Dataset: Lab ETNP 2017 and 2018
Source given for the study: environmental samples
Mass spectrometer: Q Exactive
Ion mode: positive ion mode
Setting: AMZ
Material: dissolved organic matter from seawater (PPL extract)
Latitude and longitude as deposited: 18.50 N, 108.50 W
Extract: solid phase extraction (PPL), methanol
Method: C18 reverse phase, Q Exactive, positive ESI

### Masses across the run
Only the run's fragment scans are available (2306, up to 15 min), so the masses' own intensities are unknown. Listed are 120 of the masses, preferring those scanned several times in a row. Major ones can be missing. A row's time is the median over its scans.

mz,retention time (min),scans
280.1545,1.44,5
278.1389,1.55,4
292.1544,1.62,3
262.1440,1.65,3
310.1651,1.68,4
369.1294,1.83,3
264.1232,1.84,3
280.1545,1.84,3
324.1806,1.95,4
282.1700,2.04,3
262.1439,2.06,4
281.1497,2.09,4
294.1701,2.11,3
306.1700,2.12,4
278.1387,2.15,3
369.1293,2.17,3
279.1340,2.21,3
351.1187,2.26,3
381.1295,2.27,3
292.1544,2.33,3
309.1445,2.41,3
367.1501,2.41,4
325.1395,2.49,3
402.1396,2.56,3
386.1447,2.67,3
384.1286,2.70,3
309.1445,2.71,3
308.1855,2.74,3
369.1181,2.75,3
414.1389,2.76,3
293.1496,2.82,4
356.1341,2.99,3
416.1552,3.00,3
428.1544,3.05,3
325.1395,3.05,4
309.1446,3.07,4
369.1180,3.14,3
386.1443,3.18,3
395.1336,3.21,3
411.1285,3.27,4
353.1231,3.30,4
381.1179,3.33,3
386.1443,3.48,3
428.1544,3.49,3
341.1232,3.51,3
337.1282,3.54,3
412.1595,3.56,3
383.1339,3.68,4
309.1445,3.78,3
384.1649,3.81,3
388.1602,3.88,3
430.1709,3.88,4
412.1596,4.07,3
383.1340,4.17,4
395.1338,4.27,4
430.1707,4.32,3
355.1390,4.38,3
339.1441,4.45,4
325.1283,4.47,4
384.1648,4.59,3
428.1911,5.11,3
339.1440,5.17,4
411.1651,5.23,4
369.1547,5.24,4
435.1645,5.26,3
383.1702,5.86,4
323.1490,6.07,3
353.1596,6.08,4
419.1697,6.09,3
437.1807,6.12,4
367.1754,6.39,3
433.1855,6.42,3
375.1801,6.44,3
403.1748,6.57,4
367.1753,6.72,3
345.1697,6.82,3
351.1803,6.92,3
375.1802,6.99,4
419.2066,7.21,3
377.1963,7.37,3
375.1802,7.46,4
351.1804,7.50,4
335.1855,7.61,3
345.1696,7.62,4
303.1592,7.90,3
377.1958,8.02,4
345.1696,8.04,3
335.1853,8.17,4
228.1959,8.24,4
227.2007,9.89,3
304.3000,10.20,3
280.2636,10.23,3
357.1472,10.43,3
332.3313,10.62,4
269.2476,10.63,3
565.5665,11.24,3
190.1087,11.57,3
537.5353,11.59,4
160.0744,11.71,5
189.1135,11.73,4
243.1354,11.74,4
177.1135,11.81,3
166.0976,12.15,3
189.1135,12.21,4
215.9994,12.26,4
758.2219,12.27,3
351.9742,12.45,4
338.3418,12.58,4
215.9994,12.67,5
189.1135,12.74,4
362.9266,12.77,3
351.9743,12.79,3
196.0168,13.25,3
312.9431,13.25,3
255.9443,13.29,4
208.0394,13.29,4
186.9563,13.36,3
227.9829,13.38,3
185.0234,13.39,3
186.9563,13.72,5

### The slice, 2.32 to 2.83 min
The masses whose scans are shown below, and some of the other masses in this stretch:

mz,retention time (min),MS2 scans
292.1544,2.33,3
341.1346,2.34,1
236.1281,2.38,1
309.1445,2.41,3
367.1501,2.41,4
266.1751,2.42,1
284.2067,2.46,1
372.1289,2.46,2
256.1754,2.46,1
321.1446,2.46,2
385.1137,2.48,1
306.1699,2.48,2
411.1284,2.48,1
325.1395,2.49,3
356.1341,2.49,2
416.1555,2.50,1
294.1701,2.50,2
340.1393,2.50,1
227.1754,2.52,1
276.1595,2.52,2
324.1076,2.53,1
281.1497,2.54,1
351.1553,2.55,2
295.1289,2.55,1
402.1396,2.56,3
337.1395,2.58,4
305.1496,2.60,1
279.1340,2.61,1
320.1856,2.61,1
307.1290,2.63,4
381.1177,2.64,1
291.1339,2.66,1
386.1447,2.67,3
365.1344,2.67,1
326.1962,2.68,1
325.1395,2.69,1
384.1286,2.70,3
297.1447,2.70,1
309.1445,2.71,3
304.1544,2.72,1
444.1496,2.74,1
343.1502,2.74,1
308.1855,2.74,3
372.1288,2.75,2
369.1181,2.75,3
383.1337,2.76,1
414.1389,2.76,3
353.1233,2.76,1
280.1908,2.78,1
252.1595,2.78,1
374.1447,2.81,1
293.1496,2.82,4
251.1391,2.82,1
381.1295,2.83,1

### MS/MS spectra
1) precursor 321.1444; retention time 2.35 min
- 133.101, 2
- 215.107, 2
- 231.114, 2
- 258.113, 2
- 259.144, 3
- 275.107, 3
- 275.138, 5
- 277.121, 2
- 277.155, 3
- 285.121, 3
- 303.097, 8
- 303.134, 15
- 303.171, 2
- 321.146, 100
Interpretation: The ion is C16H21N2O5+. A better scan would help confirm this. Confidence 0.95.
Peak formulas, by exact mass: 321.146 precursor | 303.134 C16H19N2O4+ (loss of H2O) | 277.155 C15H21N2O3+ (loss of CO2) | 275.138 C15H19N2O3+ (loss of CH2O2) | 259.144 C15H19N2O2+ (loss of CH2O3) | 258.113 C15H16NO3+ (loss of CH5NO2) | 231.114 C13H15N2O2+ (loss of C3H6O3) | 215.107 C14H15O2+ (loss of C2H6N2O3) | 133.101 C10H13+ (loss of C6H8N2O5)

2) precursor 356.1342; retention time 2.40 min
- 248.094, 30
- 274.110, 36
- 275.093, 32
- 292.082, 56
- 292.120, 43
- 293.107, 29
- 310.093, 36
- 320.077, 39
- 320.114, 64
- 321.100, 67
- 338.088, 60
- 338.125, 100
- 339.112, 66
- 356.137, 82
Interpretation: Tentative composition C16H22NO8+.

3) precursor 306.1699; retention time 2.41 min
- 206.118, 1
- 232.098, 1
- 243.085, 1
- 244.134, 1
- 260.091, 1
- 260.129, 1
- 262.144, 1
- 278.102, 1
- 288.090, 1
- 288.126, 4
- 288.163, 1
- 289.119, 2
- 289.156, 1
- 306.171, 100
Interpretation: Tentative composition C17H24NO4+.

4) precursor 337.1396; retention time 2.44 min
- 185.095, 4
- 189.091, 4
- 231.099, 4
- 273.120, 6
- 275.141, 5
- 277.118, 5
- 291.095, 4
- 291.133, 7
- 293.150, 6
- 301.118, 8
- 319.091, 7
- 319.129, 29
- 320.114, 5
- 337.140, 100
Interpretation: Tentative composition C16H21N2O6+. Confidence 0.85.
Peak formulas, by exact mass: 337.140 precursor | 319.129 C16H19N2O5+ (loss of H2O) | 301.118 C16H17N2O4+ (loss of 2 H2O) | 293.150 C15H21N2O4+ (loss of CO2) | 277.118 C14H17N2O4+ (loss of C2H4O2) | 231.099 C9H15N2O5+ (loss of C7H6O) | 189.091 C12H13O2+ (loss of C4H8N2O4) | 185.095 C13H13O+ (loss of C3H8N2O5)

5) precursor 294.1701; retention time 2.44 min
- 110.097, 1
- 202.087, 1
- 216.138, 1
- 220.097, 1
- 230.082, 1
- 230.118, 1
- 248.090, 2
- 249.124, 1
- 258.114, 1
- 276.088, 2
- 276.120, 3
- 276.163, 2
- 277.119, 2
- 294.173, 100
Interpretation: Fragments with one fitting formula: 110.097 C7H12N+. Formula: undetermined. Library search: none.

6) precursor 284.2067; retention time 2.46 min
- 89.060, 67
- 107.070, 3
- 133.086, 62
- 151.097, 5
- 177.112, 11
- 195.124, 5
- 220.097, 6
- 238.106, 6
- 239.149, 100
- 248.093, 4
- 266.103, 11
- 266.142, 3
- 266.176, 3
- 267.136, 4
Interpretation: [M+NH4]+ of C12H26O6; best candidate, uncertain: 3,6,9,12,15-Pentaoxaheptadecan-1-ol, CCOCCOCCOCCOCCOCCO. Confidence 0.52. Likely class: Organooxygen compounds.
Ranked candidates for C12H26O6 [M+NH4]+: 0.52 3,6,9,12,15-Pentaoxaheptadecan-1-ol, CCOCCOCCOCCOCCOCCO | 0.48 not listed
Peak formulas, by exact mass: 239.149 C10H23O6+ (loss of C2H7N) | 195.124 C8H19O5+ (loss of C4H11NO) | 151.097 C6H15O4+ (loss of C6H15NO2) | 133.086 C6H13O3+ | 89.060 C4H9O2+

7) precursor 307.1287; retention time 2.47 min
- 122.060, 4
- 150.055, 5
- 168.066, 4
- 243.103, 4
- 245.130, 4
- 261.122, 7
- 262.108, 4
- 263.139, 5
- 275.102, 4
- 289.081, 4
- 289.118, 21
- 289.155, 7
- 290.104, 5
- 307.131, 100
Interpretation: Losses from the precursor: H2O to 289.118, CH4O to 275.102, CO2 to 263.139, CH2O2 to 261.122. Fragments with one fitting formula: 168.066 C8H10NO3+, 122.060 C7H8NO+. Formula: undetermined. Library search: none.

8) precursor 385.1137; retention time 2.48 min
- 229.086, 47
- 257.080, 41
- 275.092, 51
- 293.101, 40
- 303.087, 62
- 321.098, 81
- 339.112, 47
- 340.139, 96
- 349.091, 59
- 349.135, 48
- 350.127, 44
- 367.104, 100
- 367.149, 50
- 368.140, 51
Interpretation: C17H21O10+; most likely C17H20O10 as [M+H]+. No structure assigned. Confidence 0.83.
Peak formulas, by exact mass: 367.104 C17H19O9+ (loss of H2O) | 349.091 C17H17O8+ (loss of 2 H2O) | 303.087 C16H15O6+ | 275.092 C15H15O5+ (loss of C2H6O5) | 257.080 C15H13O4+ | 229.086 C14H13O3+ (loss of C3H8O7)

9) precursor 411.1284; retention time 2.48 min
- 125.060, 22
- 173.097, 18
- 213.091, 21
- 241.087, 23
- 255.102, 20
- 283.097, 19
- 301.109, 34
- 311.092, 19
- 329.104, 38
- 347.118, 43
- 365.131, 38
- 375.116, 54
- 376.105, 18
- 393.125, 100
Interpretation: Fragments with one fitting formula: 125.060 C7H9O2+. Formula: undetermined. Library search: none.

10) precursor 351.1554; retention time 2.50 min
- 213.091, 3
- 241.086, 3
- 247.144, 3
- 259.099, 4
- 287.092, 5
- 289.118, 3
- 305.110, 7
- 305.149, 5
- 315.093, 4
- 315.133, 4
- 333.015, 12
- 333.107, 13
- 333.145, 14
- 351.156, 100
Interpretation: The ion is C17H23N2O6+. A better scan would help confirm this. Confidence 0.93.
Peak formulas, by exact mass: 351.156 precursor | 333.145 C17H21N2O5+ (loss of H2O) | 289.118 C15H17N2O4+ (loss of C2H6O2) | 287.092 C16H15O5+ | 247.144 C14H19N2O2+ (loss of C3H4O4) | 241.086 C15H13O3+ | 213.091 C14H13O2+ (loss of C3H10N2O4)

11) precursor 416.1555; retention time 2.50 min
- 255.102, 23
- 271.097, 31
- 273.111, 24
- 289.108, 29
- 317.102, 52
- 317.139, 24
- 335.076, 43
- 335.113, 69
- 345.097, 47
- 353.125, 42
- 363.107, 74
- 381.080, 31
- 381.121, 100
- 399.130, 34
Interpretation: C18H26NO10+; most likely C18H22O10 as [M+NH4]+. No structure assigned. Confidence 0.97.
Peak formulas, by exact mass: 363.107 C18H19O8+ (loss of 2 H2O + NH3) | 345.097 C18H17O7+ | 335.113 C17H19O7+ | 335.076 C16H15O8+ | 317.102 C17H17O6+ | 289.108 C16H17O5+ | 271.097 C16H15O4+ | 255.102 C16H15O3+

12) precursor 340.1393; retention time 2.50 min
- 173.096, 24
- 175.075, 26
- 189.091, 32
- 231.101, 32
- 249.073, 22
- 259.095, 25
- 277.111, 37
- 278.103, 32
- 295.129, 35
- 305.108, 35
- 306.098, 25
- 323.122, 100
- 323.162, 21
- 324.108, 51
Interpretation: The ion is C16H22NO7+. Confidence 0.99.
Peak formulas, by exact mass: 324.108 C15H18NO7+ (loss of CH4) | 306.098 C15H16NO6+ | 278.103 C14H16NO5+ (loss of C2H6O2) | 231.101 C14H15O3+ (loss of C2H7NO4) | 189.091 C12H13O2+ (loss of C4H9NO5) | 175.075 C11H11O2+ (loss of C5H11NO5) | 173.096 C12H13O+ (loss of C4H9NO6)

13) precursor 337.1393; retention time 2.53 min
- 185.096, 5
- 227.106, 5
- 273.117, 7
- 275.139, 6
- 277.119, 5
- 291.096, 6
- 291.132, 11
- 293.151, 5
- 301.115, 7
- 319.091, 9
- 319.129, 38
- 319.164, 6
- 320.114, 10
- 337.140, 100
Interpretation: Tentative composition C16H21N2O6+. Confidence 0.85.
Peak formulas, by exact mass: 337.140 precursor | 320.114 C16H18NO6+ (loss of NH3) | 319.129 C16H19N2O5+ (loss of H2O) | 293.151 C15H21N2O4+ (loss of CO2) | 277.119 C14H17N2O4+ (loss of C2H4O2) | 275.139 C15H19N2O3+ (loss of CH2O3) | 227.106 C15H15O2+ (loss of CH6N2O4) | 185.096 C13H13O+ (loss of C3H8N2O5)

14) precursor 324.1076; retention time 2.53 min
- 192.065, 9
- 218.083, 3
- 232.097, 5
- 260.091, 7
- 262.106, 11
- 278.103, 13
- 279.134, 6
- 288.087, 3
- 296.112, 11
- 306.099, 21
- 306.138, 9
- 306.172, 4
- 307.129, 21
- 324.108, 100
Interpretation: The ion is C15H18NO7+.

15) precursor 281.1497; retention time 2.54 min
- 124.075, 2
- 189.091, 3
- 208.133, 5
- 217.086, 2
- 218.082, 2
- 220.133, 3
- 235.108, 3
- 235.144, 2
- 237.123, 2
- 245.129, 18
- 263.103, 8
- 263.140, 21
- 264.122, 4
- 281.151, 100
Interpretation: Tentative composition C14H21N2O4+. Confidence 0.89.
Peak formulas, by exact mass: 281.151 precursor | 263.140 C14H19N2O3+ (loss of H2O) | 245.129 C14H17N2O2+ (loss of 2 H2O) | 237.123 C12H17N2O3+ (loss of C2H4O) | 235.144 C13H19N2O2+ (loss of CH2O2) | 235.108 C12H15N2O3+ (loss of C2H6O) | 220.133 C13H18NO2+ (loss of CH3NO2) | 218.082 C12H12NO3+ | 217.086 C13H13O3+ | 208.133 C12H18NO2+ (loss of C2H3NO2) | 189.091 C12H13O2+ (loss of C2H8N2O2) | 124.075 C7H10NO+ (loss of C7H11NO3)

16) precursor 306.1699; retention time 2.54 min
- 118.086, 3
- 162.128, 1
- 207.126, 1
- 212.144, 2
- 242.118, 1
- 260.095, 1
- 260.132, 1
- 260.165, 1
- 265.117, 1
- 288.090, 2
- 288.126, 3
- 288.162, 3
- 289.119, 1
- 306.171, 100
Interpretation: Tentative composition C17H24NO4+.

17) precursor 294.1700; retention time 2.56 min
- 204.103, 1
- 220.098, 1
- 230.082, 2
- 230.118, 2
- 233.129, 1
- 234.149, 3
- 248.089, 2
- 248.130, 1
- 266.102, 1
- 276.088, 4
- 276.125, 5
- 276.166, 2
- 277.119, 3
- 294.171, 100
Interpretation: The ion is C16H24NO4+. A better scan would help confirm this.

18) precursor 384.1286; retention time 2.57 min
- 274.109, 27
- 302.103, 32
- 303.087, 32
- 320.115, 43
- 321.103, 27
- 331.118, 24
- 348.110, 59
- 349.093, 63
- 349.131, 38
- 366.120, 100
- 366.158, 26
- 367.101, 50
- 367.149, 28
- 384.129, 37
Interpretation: Tentative composition C17H22NO9+.

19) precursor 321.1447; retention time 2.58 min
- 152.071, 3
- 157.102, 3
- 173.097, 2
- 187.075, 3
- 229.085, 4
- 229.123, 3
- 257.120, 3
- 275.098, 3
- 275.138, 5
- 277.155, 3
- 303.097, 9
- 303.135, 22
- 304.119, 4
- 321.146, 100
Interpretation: C16H21N2O5+; most likely C16H20N2O5 as [M+H]+. No structure assigned. A better scan would help confirm this. Confidence 0.71.
Peak formulas, by exact mass: 321.146 precursor | 304.119 C16H18NO5+ (loss of NH3) | 303.135 C16H19N2O4+ (loss of H2O) | 277.155 C15H21N2O3+ (loss of CO2) | 229.123 C15H17O2+ (loss of CH4N2O3) | 187.075 C12H11O2+ (loss of C4H10N2O3) | 173.097 C12H13O+ (loss of C4H8N2O4) | 157.102 C12H13+ (loss of C4H8N2O5) | 152.071 C8H10NO2+ (loss of C8H11NO3)

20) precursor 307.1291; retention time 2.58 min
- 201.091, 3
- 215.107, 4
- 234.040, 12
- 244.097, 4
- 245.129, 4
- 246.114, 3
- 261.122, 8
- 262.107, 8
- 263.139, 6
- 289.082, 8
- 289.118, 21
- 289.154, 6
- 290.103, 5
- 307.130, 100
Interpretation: The ion is C15H19N2O5+. A better scan would help confirm this. Confidence 0.93.
Peak formulas, by exact mass: 307.130 precursor | 290.103 C15H16NO5+ (loss of NH3) | 289.118 C15H17N2O4+ (loss of H2O) | 263.139 C14H19N2O3+ (loss of CO2) | 262.107 C14H16NO4+ (loss of CH3NO) | 245.129 C14H17N2O2+ (loss of CH2O3) | 244.097 C14H14NO3+ (loss of CH5NO2) | 234.040 C11H8NO5+ (loss of C4H11N) | 215.107 C14H15O2+ (loss of CH4N2O3) | 201.091 C13H13O2+ (loss of C2H6N2O3)

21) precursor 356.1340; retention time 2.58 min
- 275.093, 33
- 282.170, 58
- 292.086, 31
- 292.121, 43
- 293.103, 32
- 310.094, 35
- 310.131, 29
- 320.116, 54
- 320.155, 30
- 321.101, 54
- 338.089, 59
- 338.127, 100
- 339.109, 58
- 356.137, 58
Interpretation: The ion is C16H22NO8+. A better scan would help confirm this.

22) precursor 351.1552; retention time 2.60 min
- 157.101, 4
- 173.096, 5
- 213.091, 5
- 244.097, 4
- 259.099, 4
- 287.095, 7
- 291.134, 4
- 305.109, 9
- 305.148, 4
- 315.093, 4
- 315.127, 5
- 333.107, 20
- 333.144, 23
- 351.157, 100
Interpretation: The ion is C17H23N2O6+. A better scan would help confirm this. Confidence 0.93.
Peak formulas, by exact mass: 351.157 precursor | 333.144 C17H21N2O5+ (loss of H2O) | 291.134 C15H19N2O4+ (loss of C2H4O2) | 244.097 C14H14NO3+ (loss of C3H9NO3) | 213.091 C14H13O2+ (loss of C3H10N2O4) | 173.096 C12H13O+ (loss of C5H10N2O5) | 157.101 C12H13+ (loss of C5H10N2O6)

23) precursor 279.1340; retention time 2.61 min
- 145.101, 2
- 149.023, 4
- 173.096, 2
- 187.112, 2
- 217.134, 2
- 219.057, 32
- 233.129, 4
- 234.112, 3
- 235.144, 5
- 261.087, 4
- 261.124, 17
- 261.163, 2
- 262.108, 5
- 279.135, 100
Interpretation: The ion is C14H19N2O4+. A better scan would help confirm this.

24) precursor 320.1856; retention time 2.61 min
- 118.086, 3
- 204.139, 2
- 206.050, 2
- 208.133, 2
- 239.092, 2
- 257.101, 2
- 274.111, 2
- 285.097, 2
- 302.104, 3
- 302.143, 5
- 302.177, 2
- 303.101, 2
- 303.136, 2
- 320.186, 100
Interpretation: Tentative composition C18H26NO4+.

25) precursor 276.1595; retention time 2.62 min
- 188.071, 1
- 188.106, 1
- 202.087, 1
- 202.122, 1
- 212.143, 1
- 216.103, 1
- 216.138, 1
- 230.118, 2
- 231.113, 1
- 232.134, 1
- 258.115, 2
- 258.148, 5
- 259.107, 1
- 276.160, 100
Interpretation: The ion is C16H22NO3+. Confidence 1.00.
Ranked candidates for C16H21NO3 [M+H]+: 0.11 O=C1CC2=C(CCCN3CCC4=CCC(O)CC423)CO1 | 0.05 Annotine, CC12CC34C5CCCN3CC=CC4(O)C1CC5OC2=O | 0.05 Annotinine, CC1CC23C4CCCN2CC2OC2C13C1CC4OC1=O | 0.79 not listed
Peak formulas, by exact mass: 276.160 precursor | 232.134 C14H18NO2+ (loss of C2H4O) | 230.118 C14H16NO2+ (loss of C2H6O) | 216.138 C14H18NO+ (loss of C2H4O2) | 216.103 C13H14NO2+ (loss of C3H8O) | 212.143 C15H18N+ (loss of CH2O2 + H2O) | 202.122 C13H16NO+ (loss of C3H6O2) | 202.087 C12H12NO2+ (loss of C4H10O) | 188.106 C12H14NO+ (loss of C4H8O2) | 188.071 C11H10NO2+ (loss of C5H12O)

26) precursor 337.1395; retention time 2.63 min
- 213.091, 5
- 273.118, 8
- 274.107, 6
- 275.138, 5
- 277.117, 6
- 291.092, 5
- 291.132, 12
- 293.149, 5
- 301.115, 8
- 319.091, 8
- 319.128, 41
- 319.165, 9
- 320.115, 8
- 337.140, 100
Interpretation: Tentative composition C16H21N2O6+. Confidence 0.85.
Peak formulas, by exact mass: 337.140 precursor | 319.128 C16H19N2O5+ (loss of H2O) | 293.149 C15H21N2O4+ (loss of CO2) | 274.107 C15H16NO4+ (loss of CH5NO2) | 213.091 C14H13O2+ (loss of C2H8N2O4)

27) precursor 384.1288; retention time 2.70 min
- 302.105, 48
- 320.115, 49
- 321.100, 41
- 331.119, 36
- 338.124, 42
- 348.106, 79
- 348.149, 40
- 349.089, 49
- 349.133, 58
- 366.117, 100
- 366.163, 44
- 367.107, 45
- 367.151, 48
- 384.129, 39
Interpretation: Tentative composition C17H22NO9+.

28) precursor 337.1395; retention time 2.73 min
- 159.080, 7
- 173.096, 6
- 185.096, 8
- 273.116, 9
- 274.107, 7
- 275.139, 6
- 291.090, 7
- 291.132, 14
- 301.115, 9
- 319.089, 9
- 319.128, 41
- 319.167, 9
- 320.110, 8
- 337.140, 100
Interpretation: Tentative composition C16H21N2O6+. Confidence 0.90.
Peak formulas, by exact mass: 337.140 precursor | 319.128 C16H19N2O5+ (loss of H2O) | 275.139 C15H19N2O3+ (loss of CH2O3) | 274.107 C15H16NO4+ (loss of CH5NO2) | 185.096 C13H13O+ (loss of C3H8N2O5) | 173.096 C12H13O+ (loss of C4H8N2O5) | 159.080 C11H11O+ (loss of C5H10N2O5)

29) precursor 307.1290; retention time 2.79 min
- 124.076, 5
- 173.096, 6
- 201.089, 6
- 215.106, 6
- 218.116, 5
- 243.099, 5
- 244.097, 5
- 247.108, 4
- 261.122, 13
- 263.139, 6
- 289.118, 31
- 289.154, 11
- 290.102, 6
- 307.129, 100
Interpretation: Tentative composition C15H19N2O5+. Confidence 0.85.
Peak formulas, by exact mass: 307.129 precursor | 290.102 C15H16NO5+ (loss of NH3) | 289.118 C15H17N2O4+ (loss of H2O) | 263.139 C14H19N2O3+ (loss of CO2) | 247.108 C13H15N2O3+ (loss of C2H4O2) | 244.097 C14H14NO3+ (loss of CH5NO2) | 173.096 C12H13O+ (loss of C3H6N2O4) | 124.076 C7H10NO+ (loss of C8H9NO4)

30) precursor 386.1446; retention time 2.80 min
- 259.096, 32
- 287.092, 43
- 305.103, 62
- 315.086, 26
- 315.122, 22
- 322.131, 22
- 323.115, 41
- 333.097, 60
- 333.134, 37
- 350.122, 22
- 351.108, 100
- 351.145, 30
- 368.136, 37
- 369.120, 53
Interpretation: Losses from the precursor: H2O + NH3 to 351.108. Tentative formulas, best first: C17H24NO9+, score 0.87. Assuming C17H24NO9+: fragments: 351.108 C17H19O8+, 333.097 C17H17O7+, 315.086 C17H15O6+, 305.103 C16H17O6+, 287.092 C16H15O5+, 259.096 C15H15O4+. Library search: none.

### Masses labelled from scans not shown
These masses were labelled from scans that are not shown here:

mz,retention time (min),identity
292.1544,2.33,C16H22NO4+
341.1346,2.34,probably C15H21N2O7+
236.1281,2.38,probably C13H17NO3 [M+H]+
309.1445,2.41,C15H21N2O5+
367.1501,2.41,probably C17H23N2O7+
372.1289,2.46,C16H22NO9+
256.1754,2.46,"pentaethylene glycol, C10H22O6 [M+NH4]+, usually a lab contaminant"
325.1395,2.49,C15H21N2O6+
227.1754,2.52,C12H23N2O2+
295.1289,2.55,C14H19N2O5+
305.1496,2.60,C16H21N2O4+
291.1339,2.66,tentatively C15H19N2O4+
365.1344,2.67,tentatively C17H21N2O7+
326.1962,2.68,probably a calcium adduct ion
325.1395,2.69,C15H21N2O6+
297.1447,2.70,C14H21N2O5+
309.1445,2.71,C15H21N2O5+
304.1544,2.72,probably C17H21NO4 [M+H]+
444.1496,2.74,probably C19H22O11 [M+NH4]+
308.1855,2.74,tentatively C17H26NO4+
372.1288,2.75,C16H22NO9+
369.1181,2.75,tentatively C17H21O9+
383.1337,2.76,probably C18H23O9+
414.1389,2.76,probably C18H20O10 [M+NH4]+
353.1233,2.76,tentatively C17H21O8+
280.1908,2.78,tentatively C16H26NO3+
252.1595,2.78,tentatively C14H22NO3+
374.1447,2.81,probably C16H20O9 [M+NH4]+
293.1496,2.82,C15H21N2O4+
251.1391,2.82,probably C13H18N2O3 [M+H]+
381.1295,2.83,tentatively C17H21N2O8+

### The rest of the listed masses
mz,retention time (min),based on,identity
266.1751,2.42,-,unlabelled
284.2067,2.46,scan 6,"tentatively 3,6,9,12,15-Pentaoxaheptadecan-1-ol, C12H26O6 [M+NH4]+, usually a lab contaminant"
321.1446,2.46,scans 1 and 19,probably C16H20N2O5 [M+H]+
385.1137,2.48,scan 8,probably C17H20O10 [M+H]+
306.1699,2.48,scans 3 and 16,tentatively C17H24NO4+
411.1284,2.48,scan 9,unlabelled
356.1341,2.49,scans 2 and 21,tentatively C16H22NO8+
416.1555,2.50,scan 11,probably C18H22O10 [M+NH4]+
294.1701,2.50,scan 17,probably C16H24NO4+
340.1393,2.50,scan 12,C16H22NO7+
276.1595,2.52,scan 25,C16H22NO3+
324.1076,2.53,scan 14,probably C15H18NO7+
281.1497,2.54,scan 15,tentatively C14H21N2O4+
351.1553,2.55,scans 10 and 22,probably C17H23N2O6+
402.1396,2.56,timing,probably [M+NH4]+ of the molecule that gives 385.1137 (C17H20O10)
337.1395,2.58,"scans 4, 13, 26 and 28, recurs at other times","tentatively C16H21N2O6+ (perhaps background, or a peak's tail)"
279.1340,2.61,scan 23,probably C14H19N2O4+
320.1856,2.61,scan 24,tentatively C18H26NO4+
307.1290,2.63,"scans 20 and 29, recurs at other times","probably C15H19N2O5+ (perhaps background, or a peak's tail)"
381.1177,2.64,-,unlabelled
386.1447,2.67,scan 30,unlabelled
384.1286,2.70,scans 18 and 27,tentatively C17H22NO9+
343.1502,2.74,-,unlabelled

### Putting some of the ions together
- At 2.48 min, 2 masses probably come from one molecule, C17H20O10: 385.1137 [M+H]+ and 402.1396 [M+NH4]+.